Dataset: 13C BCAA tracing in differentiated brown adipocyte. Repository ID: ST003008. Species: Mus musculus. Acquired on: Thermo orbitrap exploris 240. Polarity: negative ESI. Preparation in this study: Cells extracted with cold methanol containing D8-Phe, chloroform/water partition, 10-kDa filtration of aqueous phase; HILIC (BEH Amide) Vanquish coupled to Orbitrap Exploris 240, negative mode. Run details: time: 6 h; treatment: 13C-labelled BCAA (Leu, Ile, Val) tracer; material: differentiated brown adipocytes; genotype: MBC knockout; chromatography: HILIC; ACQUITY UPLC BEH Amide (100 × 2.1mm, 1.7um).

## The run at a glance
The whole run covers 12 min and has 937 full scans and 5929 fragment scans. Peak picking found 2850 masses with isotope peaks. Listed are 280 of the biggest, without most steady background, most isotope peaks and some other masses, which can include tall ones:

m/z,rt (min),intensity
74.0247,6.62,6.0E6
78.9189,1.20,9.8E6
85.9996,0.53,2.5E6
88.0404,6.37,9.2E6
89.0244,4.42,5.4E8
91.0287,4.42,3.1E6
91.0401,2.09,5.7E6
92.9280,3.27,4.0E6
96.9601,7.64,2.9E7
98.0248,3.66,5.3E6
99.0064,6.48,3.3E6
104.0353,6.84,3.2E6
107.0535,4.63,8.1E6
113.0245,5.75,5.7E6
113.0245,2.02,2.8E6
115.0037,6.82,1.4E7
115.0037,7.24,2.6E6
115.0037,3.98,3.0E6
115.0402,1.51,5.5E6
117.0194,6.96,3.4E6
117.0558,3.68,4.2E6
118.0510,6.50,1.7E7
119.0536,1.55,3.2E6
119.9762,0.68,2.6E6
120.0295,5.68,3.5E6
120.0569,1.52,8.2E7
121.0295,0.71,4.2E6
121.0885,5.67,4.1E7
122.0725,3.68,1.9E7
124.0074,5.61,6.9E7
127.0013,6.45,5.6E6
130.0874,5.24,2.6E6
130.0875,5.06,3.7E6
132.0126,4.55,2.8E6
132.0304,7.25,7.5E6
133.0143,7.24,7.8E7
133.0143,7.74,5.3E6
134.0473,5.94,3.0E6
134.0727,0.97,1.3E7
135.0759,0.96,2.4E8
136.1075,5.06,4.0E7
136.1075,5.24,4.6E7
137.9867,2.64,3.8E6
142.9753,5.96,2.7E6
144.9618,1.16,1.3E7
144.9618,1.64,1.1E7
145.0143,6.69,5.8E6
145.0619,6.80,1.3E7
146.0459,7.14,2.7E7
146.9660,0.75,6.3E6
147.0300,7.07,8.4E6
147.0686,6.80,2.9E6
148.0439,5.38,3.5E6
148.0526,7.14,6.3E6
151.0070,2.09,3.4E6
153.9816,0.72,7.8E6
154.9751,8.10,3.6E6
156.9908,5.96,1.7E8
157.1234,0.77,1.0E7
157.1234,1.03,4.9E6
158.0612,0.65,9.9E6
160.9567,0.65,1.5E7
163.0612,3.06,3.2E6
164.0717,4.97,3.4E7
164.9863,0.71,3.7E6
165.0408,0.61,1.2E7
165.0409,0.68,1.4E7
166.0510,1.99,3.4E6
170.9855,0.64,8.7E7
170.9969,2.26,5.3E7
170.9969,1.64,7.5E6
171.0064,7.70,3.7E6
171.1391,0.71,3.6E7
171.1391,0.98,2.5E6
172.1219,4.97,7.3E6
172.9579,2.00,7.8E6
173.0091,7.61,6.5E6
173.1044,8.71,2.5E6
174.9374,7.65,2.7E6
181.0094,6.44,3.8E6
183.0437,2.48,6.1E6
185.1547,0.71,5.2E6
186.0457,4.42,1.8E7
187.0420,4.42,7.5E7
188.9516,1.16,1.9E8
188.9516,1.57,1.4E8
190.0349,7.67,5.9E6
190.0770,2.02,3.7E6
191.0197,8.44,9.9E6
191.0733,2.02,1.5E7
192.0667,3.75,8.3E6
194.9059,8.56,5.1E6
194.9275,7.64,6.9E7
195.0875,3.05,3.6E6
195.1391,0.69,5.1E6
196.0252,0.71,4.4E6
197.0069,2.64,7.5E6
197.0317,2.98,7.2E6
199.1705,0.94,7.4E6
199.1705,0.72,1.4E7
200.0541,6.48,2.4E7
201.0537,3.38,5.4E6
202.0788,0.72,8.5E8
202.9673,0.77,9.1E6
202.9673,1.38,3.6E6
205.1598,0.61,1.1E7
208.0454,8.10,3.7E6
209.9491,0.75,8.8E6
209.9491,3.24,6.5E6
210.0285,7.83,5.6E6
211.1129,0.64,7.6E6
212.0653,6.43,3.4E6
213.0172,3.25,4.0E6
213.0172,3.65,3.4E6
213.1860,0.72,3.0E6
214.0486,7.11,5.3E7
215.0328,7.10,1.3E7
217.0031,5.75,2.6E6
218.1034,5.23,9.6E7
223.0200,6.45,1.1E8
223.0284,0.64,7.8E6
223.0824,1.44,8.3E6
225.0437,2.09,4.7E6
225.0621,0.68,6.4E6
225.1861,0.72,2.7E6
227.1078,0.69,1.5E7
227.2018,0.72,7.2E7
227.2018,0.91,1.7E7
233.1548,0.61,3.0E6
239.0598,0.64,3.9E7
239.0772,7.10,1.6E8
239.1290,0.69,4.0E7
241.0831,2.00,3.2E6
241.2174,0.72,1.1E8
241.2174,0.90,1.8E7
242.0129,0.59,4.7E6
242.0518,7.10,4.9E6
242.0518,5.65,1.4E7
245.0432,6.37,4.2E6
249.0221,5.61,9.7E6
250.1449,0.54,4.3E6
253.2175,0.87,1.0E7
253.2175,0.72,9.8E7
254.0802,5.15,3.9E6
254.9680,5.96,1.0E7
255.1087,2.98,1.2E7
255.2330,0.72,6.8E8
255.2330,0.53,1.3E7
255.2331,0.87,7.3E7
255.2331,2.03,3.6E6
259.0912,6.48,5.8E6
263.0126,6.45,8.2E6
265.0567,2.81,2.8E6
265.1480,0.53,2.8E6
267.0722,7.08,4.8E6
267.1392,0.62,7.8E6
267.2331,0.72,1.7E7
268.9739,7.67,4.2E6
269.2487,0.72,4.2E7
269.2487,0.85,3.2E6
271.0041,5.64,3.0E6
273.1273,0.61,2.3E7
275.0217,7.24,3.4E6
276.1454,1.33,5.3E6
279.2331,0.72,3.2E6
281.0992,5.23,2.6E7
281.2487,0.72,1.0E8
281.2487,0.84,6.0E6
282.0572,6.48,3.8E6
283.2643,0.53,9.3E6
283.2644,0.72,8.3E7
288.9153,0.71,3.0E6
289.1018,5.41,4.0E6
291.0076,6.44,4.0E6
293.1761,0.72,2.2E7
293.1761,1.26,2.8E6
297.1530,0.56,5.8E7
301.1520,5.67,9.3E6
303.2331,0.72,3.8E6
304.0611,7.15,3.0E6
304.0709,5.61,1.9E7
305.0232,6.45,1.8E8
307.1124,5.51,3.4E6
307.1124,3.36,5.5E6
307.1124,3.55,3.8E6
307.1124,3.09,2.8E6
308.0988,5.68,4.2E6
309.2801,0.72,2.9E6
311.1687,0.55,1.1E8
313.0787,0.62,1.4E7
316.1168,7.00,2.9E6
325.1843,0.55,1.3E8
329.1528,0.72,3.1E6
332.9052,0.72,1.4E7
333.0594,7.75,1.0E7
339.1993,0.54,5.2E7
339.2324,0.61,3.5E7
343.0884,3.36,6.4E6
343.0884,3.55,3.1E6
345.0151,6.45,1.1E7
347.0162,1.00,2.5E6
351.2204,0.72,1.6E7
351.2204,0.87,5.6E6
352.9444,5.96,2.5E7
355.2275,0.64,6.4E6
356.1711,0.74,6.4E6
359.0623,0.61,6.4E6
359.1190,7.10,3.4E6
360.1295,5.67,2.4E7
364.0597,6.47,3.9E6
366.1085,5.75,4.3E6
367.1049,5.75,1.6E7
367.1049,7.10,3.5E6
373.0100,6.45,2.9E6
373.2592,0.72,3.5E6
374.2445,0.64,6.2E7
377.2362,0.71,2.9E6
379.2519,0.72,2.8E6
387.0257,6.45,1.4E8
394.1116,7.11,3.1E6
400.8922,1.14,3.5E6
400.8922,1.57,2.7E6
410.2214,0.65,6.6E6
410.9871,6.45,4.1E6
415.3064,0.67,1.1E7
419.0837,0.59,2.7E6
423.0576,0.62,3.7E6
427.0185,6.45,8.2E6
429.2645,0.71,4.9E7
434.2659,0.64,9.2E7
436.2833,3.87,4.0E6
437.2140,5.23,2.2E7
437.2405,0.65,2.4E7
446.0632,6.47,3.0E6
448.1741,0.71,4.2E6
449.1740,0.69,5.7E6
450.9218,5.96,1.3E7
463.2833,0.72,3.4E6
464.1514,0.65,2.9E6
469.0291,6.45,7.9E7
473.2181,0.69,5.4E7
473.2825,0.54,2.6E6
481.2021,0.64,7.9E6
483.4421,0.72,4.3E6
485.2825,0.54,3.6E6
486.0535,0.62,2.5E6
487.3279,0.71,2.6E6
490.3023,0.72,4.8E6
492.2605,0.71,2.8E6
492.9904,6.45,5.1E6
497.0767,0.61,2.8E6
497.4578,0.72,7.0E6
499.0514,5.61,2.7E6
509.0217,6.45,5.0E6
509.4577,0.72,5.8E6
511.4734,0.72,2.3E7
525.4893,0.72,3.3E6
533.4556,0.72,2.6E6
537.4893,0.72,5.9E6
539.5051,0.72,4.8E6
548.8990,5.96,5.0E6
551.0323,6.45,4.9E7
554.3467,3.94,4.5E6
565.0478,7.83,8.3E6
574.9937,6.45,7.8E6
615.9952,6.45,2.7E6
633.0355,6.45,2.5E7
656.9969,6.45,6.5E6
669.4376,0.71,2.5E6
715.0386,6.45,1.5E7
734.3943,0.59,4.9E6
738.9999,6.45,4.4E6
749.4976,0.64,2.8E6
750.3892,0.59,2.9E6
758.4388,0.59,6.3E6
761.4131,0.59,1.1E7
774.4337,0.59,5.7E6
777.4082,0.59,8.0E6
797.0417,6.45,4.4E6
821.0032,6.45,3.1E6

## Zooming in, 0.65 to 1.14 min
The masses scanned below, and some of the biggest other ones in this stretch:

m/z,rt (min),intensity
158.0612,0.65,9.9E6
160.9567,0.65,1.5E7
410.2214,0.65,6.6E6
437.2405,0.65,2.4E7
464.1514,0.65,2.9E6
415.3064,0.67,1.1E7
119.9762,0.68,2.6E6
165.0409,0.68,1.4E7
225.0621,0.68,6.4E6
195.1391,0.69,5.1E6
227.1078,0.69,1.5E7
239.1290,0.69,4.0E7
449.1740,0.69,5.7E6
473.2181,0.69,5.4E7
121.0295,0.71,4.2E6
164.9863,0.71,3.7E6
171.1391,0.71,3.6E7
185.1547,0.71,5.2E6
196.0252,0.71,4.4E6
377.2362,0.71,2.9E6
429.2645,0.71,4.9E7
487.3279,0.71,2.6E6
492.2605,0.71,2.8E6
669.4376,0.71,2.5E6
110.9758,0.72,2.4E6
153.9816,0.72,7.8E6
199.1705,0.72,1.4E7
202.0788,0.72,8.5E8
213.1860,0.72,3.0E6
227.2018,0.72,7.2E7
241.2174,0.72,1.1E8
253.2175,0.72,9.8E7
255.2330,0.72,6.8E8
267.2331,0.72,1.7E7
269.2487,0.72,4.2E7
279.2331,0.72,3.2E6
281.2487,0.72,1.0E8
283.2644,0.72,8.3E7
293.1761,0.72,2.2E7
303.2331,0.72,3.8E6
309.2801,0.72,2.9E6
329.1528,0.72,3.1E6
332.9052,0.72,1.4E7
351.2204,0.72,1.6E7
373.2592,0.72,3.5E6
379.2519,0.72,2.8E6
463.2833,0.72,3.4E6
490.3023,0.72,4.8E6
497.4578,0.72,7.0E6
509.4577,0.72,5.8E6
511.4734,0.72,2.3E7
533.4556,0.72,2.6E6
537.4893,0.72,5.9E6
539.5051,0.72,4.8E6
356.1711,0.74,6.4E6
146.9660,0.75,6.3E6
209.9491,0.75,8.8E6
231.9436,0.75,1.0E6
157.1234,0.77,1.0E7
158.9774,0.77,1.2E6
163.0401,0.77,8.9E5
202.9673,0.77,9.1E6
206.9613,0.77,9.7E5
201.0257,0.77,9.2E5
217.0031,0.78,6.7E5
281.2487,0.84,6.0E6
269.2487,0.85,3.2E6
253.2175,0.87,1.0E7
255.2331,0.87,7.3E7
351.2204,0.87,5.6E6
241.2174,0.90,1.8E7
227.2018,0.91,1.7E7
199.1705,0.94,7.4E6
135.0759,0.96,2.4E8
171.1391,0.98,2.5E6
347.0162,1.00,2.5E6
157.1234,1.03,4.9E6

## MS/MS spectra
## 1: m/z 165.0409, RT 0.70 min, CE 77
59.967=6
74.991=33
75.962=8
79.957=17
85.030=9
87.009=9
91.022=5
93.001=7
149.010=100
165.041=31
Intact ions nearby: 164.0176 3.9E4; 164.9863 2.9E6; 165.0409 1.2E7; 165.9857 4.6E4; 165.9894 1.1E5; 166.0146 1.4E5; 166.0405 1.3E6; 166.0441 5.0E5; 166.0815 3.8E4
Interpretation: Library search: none. Tentative formulas, best first: C6H13OS2-, score 0.17. By mass alone: 87.009 C3H3O3-, 85.030 C4H5O2-.

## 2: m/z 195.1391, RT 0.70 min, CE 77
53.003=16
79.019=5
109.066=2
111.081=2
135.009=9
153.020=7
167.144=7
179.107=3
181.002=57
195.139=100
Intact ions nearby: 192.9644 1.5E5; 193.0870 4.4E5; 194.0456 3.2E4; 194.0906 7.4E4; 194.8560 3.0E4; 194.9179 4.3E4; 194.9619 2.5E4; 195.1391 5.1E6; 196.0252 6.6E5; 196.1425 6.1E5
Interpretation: C12H19O2-; most likely C12H20O2 as [M-H]-. No structure assigned.

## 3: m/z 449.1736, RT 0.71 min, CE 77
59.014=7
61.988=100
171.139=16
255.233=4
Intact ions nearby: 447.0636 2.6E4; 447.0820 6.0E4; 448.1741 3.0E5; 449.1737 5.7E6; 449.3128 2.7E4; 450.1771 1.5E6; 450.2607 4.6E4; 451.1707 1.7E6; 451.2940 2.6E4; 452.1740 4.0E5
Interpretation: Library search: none. No formula scored well. By mass alone: 171.139 C10H19O2-, 59.014 C2H3O2-.

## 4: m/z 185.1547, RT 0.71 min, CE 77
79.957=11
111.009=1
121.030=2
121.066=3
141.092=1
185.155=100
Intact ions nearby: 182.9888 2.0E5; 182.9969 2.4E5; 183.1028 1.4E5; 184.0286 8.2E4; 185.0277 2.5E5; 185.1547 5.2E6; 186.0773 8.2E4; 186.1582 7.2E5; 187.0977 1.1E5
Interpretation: C11H21O2-; most likely C11H22O2 as [M-H]-. No structure assigned.

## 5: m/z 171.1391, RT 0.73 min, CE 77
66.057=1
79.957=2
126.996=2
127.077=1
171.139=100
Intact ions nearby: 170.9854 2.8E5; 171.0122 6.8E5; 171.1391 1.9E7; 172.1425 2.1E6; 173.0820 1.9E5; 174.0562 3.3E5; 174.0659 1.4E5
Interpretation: C10H19O2-; most likely C10H20O2 as [M-H]-. No structure assigned.

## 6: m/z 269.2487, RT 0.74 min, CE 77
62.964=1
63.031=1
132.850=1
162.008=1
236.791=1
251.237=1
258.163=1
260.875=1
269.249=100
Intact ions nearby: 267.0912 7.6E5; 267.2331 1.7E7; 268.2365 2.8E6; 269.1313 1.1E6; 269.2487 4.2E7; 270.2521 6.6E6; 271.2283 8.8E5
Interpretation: Tentative composition C17H33O2-.

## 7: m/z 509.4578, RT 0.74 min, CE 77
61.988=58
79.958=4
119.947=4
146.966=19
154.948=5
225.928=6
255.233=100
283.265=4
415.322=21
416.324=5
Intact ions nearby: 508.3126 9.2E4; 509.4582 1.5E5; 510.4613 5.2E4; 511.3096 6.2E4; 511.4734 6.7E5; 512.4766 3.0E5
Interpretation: Tentative composition C32H61O4-.
Annotated peaks: m/z 283.265 C18H35O2-; m/z 255.233 C16H31O2-

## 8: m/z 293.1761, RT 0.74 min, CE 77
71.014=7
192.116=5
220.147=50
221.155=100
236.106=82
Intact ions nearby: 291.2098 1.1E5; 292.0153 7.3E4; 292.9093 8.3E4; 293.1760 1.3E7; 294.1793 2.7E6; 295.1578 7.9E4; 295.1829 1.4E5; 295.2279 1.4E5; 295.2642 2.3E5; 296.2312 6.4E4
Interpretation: Tentatively CC(C)(C)C1=CC(O)(CCC(=O)O)C=C(C(C)(C)C)C1=O or a related isomer (C17H26O4, [M-H]-). Likely class: Prenol lipids.
Annotated peaks: m/z 236.106 C13H16O4-•; m/z 221.155 C14H21O2-; m/z 220.147 C14H20O2-•; m/z 71.014 C3H3O2-
Chance of each structure for C17H26O4 [M-H]-: 48% CC(C)(C)C1=CC(O)(CCC(=O)O)C=C(C(C)(C)C)C1=O; 10% 2-(3,5-ditert-butyl-4-hydroxyphenoxy)propanoic acid, CC(Oc1cc(C(C)(C)C)c(O)c(C(C)(C)C)c1)C(=O)O; 42% none of these

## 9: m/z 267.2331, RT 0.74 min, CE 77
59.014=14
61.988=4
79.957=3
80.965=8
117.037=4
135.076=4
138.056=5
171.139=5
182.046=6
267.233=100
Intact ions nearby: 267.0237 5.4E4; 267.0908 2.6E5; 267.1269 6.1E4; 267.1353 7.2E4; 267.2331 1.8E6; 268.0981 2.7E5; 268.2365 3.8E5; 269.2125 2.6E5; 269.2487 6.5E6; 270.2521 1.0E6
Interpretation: Tentative composition C17H31O2-.

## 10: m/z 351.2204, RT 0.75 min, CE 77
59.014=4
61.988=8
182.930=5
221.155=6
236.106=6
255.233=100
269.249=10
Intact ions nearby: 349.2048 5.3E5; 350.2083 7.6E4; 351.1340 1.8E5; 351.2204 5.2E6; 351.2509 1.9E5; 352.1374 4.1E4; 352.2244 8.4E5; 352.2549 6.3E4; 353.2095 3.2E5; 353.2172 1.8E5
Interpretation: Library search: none. Tentative formulas, best first: C17H35O5S-, score 0.46.

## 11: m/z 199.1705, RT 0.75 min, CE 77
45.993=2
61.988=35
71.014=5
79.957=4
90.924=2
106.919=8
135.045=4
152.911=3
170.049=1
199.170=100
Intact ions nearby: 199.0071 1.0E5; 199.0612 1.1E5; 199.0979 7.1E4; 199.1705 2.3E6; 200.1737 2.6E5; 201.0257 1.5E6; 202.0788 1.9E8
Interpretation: Tentative composition C12H23O2-.

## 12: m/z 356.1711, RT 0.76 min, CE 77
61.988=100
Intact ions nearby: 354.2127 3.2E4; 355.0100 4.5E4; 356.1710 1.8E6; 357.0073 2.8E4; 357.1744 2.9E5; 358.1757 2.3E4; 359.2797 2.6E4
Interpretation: Elutes with scan 8, and the two masses fit one molecule, C17H26O4, as [M-H]- there and [M+NO3]- here. That would make the ion C17H26NO7-.

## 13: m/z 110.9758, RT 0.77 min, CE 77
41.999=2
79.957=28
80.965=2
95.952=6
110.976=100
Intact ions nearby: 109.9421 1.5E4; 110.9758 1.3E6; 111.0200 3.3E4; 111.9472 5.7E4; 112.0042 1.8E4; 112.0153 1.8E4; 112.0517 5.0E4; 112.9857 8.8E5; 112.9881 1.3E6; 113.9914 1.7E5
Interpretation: [M-H]- of CH4O4S, probably Methyl bisulfate, COS(=O)(=O)O.
Annotated peaks: m/z 110.976 precursor; m/z 80.965 HO3S-
Chance of each structure for CH4O4S [M-H]-: 81% Methyl bisulfate, COS(=O)(=O)O; 19% none of these

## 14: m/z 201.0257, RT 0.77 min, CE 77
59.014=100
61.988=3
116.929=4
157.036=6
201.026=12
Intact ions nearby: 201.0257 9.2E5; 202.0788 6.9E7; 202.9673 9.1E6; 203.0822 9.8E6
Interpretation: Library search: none. Tentative formulas, best first: C5H13O4S2-, score 0.23.

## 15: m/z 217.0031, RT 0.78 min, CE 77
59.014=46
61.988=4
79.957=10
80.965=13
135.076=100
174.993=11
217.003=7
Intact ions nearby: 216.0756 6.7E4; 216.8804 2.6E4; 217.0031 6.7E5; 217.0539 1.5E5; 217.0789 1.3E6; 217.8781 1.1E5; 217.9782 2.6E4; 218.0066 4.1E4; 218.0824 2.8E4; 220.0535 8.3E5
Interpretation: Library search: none. No formula scored well. By mass alone: 59.014 C2H3O2-. The spectrum may be mixed.

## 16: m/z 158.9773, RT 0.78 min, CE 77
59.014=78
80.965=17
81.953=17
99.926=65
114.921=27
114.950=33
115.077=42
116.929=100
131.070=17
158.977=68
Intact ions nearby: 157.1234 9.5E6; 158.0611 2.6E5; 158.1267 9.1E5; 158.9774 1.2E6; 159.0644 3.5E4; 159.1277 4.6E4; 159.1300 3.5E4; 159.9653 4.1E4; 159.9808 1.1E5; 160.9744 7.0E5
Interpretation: Ion formula C7H5Cl2-; adduct and structure open. Possibly formed in the source. Some main peaks are unassigned, so the spectrum may be mixed.

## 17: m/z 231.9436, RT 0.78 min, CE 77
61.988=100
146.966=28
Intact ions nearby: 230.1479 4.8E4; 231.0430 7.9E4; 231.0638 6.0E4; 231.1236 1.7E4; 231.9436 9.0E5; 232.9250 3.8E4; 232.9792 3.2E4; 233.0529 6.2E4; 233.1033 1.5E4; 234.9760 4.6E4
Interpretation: Reads as inorganic or metal-containing ion.

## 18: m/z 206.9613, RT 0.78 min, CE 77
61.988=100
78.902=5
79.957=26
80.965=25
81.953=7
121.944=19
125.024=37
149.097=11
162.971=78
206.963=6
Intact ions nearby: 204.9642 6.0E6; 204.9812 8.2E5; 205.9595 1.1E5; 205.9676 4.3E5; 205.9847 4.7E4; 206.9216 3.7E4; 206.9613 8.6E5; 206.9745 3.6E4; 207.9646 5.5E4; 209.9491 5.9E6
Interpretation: Reads as inorganic or metal-containing ion. This scan alone may not settle the call.

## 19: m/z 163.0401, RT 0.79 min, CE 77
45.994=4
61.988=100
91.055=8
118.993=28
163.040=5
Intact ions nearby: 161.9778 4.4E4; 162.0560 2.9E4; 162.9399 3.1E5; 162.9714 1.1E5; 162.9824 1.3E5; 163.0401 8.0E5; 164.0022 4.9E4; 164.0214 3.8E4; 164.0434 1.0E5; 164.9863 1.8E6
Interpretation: Ion formula C9H7O3-; adduct and structure open. Some main peaks are unassigned, so the spectrum may be mixed.

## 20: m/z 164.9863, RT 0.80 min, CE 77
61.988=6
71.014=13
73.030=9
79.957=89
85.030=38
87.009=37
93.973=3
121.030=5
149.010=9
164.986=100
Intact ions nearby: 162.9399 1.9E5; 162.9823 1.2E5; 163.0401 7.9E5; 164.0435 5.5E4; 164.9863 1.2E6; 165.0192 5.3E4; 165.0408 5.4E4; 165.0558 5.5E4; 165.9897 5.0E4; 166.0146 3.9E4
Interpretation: C4H5O5S-; most likely C4H6O5S as [M-H]-. No structure assigned.
Annotated peaks: m/z 164.986 precursor; m/z 87.009 C3H3O3-; m/z 85.030 C4H5O2-; m/z 73.030 C3H5O2-; m/z 71.014 C3H3O2-
Chance of each structure for C4H6O5S [M-H]-: 35% 2,3-dioxobutane-1-sulfonic acid, CC(=O)C(=O)CS(=O)(=O)O; 65% none of these

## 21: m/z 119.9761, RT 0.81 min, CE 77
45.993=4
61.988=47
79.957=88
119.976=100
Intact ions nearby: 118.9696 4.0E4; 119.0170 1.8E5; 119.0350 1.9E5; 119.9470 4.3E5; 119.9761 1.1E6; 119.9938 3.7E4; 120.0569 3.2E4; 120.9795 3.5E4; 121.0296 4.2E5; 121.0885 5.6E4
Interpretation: Ion formula C2H2NO3S-; adduct and structure open.

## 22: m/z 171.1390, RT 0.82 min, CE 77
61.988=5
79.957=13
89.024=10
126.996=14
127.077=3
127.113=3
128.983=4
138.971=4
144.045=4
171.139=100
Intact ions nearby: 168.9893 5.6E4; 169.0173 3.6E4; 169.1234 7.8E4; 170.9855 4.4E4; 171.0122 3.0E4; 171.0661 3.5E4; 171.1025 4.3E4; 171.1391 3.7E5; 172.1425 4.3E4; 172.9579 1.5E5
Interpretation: Ion formula C10H19O2-; adduct and structure open.

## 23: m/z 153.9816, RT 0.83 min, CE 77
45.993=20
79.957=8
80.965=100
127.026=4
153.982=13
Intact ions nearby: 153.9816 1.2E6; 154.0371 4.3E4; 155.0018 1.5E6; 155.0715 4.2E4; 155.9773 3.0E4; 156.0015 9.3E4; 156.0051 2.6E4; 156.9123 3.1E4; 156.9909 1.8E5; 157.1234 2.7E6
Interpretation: [M-H]- of C2H5NO5S, probably 2-nitroethanesulfonic acid, O=[N+]([O-])CCS(=O)(=O)O. Likely class: Organic sulfonic acids and derivatives.
Annotated peaks: m/z 153.982 precursor; m/z 80.965 HO3S-
Chance of each structure for C2H5NO5S [M-H]-: 80% 2-nitroethanesulfonic acid, O=[N+]([O-])CCS(=O)(=O)O; 20% none of these

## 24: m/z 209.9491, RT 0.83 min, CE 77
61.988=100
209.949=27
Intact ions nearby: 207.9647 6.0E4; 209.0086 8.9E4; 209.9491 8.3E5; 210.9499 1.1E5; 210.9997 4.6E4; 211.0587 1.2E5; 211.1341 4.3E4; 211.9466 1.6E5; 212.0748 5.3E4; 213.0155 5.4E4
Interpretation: Reads as inorganic or metal-containing ion. This scan alone may not settle the call.

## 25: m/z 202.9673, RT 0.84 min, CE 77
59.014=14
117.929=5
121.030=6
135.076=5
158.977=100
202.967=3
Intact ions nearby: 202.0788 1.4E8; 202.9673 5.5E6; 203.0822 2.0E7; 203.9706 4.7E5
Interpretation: C8H5Cl2O2-; most likely C8H6Cl2O2 as [M-H]-. No structure assigned. This scan alone may not settle the call. The spectrum may be mixed.
Annotated peaks: m/z 202.967 precursor; m/z 158.977 C7H5Cl2-; m/z 121.030 C7H5O2-; m/z 59.014 C2H3O2-
Chance of each structure for C8H6Cl2O2 [M-H]-: 21% 2-(3,4-dichlorophenyl)acetic acid, O=C(O)Cc1ccc(Cl)c(Cl)c1; 7% 2-chloro-6-(chloromethyl)benzoic acid, O=C(O)c1c(Cl)cccc1CCl; 4% 2-(2,6-dichlorophenyl)acetic acid, O=C(O)Cc1c(Cl)cccc1Cl; 68% none of these

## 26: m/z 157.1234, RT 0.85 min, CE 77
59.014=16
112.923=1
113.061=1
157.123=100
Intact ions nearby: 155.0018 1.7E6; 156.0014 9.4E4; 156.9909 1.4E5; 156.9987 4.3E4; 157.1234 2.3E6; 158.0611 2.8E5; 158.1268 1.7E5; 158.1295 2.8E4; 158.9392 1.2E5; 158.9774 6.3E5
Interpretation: C9H17O2-; most likely C9H18O2 as [M-H]-. No structure assigned.
Annotated peaks: m/z 157.123 precursor; m/z 113.061 C6H9O2-; m/z 59.014 C2H3O2-

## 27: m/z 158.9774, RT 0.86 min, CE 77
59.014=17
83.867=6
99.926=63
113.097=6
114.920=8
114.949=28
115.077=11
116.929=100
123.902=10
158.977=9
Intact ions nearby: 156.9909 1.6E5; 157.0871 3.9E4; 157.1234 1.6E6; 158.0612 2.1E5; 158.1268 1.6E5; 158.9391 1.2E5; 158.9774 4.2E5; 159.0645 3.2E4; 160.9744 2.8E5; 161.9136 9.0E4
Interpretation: Reads as inorganic or metal-containing ion.

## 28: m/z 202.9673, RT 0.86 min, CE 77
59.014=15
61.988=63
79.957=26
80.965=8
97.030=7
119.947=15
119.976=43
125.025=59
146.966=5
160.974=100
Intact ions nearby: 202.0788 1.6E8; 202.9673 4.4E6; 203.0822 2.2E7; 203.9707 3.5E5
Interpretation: Ion formula C8H5Cl2O2-; adduct and structure open. This scan alone may not settle the call. Some main peaks are unassigned, so the spectrum may be mixed. The spectrum may be mixed.

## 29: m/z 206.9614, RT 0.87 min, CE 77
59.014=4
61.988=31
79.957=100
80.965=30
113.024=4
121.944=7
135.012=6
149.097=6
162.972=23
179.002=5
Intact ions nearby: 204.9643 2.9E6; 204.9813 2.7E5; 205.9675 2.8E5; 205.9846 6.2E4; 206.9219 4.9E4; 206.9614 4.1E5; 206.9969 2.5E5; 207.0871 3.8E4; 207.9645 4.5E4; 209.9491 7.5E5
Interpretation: Reads as inorganic or metal-containing ion.

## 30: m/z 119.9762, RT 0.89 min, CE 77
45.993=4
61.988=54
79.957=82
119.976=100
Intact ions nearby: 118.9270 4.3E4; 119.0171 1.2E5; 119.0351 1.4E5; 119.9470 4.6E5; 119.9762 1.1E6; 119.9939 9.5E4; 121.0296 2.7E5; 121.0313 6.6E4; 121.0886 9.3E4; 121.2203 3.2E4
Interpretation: Ion formula C2H2NO3S-; adduct and structure open.

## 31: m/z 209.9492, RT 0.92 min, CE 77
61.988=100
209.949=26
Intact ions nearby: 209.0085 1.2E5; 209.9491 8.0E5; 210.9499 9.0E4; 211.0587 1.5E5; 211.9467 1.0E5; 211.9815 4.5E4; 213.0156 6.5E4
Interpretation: Reads as inorganic or metal-containing ion. This scan alone may not settle the call.

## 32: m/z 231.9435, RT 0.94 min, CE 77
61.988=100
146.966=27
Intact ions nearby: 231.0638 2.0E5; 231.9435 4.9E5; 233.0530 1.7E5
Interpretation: Reads as inorganic or metal-containing ion.

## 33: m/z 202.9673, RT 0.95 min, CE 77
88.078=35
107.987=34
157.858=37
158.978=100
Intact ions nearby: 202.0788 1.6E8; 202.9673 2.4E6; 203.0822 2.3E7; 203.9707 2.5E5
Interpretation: Ion formula C8H5Cl2O2-; adduct and structure open. This scan alone may not settle the call. Some main peaks are unassigned, so the spectrum may be mixed. The spectrum may be mixed.

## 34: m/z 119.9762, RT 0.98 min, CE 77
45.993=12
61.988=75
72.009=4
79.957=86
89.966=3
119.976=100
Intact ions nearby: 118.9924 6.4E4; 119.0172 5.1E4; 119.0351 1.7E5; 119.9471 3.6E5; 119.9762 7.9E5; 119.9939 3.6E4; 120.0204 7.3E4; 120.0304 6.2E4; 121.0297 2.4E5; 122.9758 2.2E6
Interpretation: Ion formula C2H2NO3S-; adduct and structure open.
Annotated peaks: m/z 119.976 precursor; m/z 72.009 C2H2NO2-

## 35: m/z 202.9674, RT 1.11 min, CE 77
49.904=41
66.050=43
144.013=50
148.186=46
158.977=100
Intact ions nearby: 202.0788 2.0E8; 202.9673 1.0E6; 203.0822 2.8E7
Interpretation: Ion formula C8H5Cl2O2-; adduct and structure open. This scan alone may not settle the call. Some main peaks are unassigned, so the spectrum may be mixed. The spectrum may be mixed.

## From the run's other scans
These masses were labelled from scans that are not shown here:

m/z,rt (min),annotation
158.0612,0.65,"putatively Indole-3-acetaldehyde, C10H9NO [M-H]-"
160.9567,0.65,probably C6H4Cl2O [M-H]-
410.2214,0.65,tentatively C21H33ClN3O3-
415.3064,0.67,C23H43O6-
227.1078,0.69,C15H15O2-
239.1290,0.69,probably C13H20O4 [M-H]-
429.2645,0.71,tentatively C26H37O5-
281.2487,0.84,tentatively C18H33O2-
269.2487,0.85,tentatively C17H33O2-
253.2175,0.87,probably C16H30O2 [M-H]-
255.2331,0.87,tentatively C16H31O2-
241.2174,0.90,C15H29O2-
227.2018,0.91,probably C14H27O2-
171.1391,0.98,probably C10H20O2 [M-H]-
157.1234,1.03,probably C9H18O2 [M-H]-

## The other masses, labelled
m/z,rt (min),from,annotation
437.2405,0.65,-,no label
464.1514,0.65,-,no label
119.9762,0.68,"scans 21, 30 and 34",C2H2NO3S-
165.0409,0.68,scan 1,no label
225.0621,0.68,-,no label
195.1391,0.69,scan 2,probably C12H20O2 [M-H]-
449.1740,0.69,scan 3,no label
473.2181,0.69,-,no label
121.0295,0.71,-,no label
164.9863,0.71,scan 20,probably C4H6O5S [M-H]-
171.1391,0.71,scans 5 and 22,probably C10H20O2 [M-H]-
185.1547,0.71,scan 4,probably C11H22O2 [M-H]-
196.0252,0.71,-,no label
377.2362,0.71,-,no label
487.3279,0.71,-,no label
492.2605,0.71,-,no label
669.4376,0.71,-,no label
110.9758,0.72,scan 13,"likely Methyl bisulfate, CH4O4S [M-H]-"
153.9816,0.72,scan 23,"likely 2-nitroethanesulfonic acid, C2H5NO5S [M-H]-"
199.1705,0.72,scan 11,tentatively C12H23O2-
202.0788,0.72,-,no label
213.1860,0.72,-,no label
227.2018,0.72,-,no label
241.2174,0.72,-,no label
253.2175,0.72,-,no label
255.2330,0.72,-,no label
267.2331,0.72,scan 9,tentatively C17H31O2-
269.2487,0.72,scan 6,tentatively C17H33O2-
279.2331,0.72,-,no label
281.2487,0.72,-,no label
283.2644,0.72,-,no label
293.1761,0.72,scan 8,"tentatively CC(C)(C)C1=CC(O)(CCC(=O)O)C=C(C(C)(C)C)C1=O or an isomer, C17H26O4 [M-H]-, usually a lab contaminant"
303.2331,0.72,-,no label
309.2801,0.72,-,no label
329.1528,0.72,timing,"probably [M+Cl]- of the molecule that gives 293.1761 (tentatively CC(C)(C)C1=CC(O)(CCC(=O)O)C=C(C(C)(C)C)C1=O or an isomer), usually a lab contaminant"
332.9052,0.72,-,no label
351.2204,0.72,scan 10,no label
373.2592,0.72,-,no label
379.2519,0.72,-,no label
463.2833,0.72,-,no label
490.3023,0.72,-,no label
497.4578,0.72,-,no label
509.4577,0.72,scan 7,tentatively C32H61O4-
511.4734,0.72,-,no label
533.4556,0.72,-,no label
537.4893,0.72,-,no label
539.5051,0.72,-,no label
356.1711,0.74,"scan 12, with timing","probably [M+NO3]- of the molecule that gives 293.1761 (tentatively CC(C)(C)C1=CC(O)(CCC(=O)O)C=C(C(C)(C)C)C1=O or an isomer), usually a lab contaminant"
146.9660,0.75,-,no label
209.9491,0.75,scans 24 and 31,probably an inorganic or metal-containing ion
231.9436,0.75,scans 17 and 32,probably an inorganic or metal-containing ion
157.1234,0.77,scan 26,probably C9H18O2 [M-H]-
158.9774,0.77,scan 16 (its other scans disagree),probably C7H5Cl2- (the spectrum may be mixed)
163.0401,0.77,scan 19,probably C9H7O3- (the spectrum may be mixed)
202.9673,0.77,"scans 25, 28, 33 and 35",probably C8H6Cl2O2 [M-H]- (the spectrum may be mixed)
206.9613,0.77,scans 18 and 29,probably an inorganic or metal-containing ion
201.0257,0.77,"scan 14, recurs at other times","no label (perhaps background, or a peak's tail)"
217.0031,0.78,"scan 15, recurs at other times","no label (perhaps background, or a peak's tail)"
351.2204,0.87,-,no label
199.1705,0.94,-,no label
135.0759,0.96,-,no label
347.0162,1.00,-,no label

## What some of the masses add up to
- At 0.72 min, 3 masses probably come from one molecule, tentatively CC(C)(C)C1=CC(O)(CCC(=O)O)C=C(C(C)(C)C)C1=O or an isomer (C17H26O4), usually a lab contaminant: 293.1761 [M-H]-, 329.1528 [M+Cl]- and 356.1711 [M+NO3]-.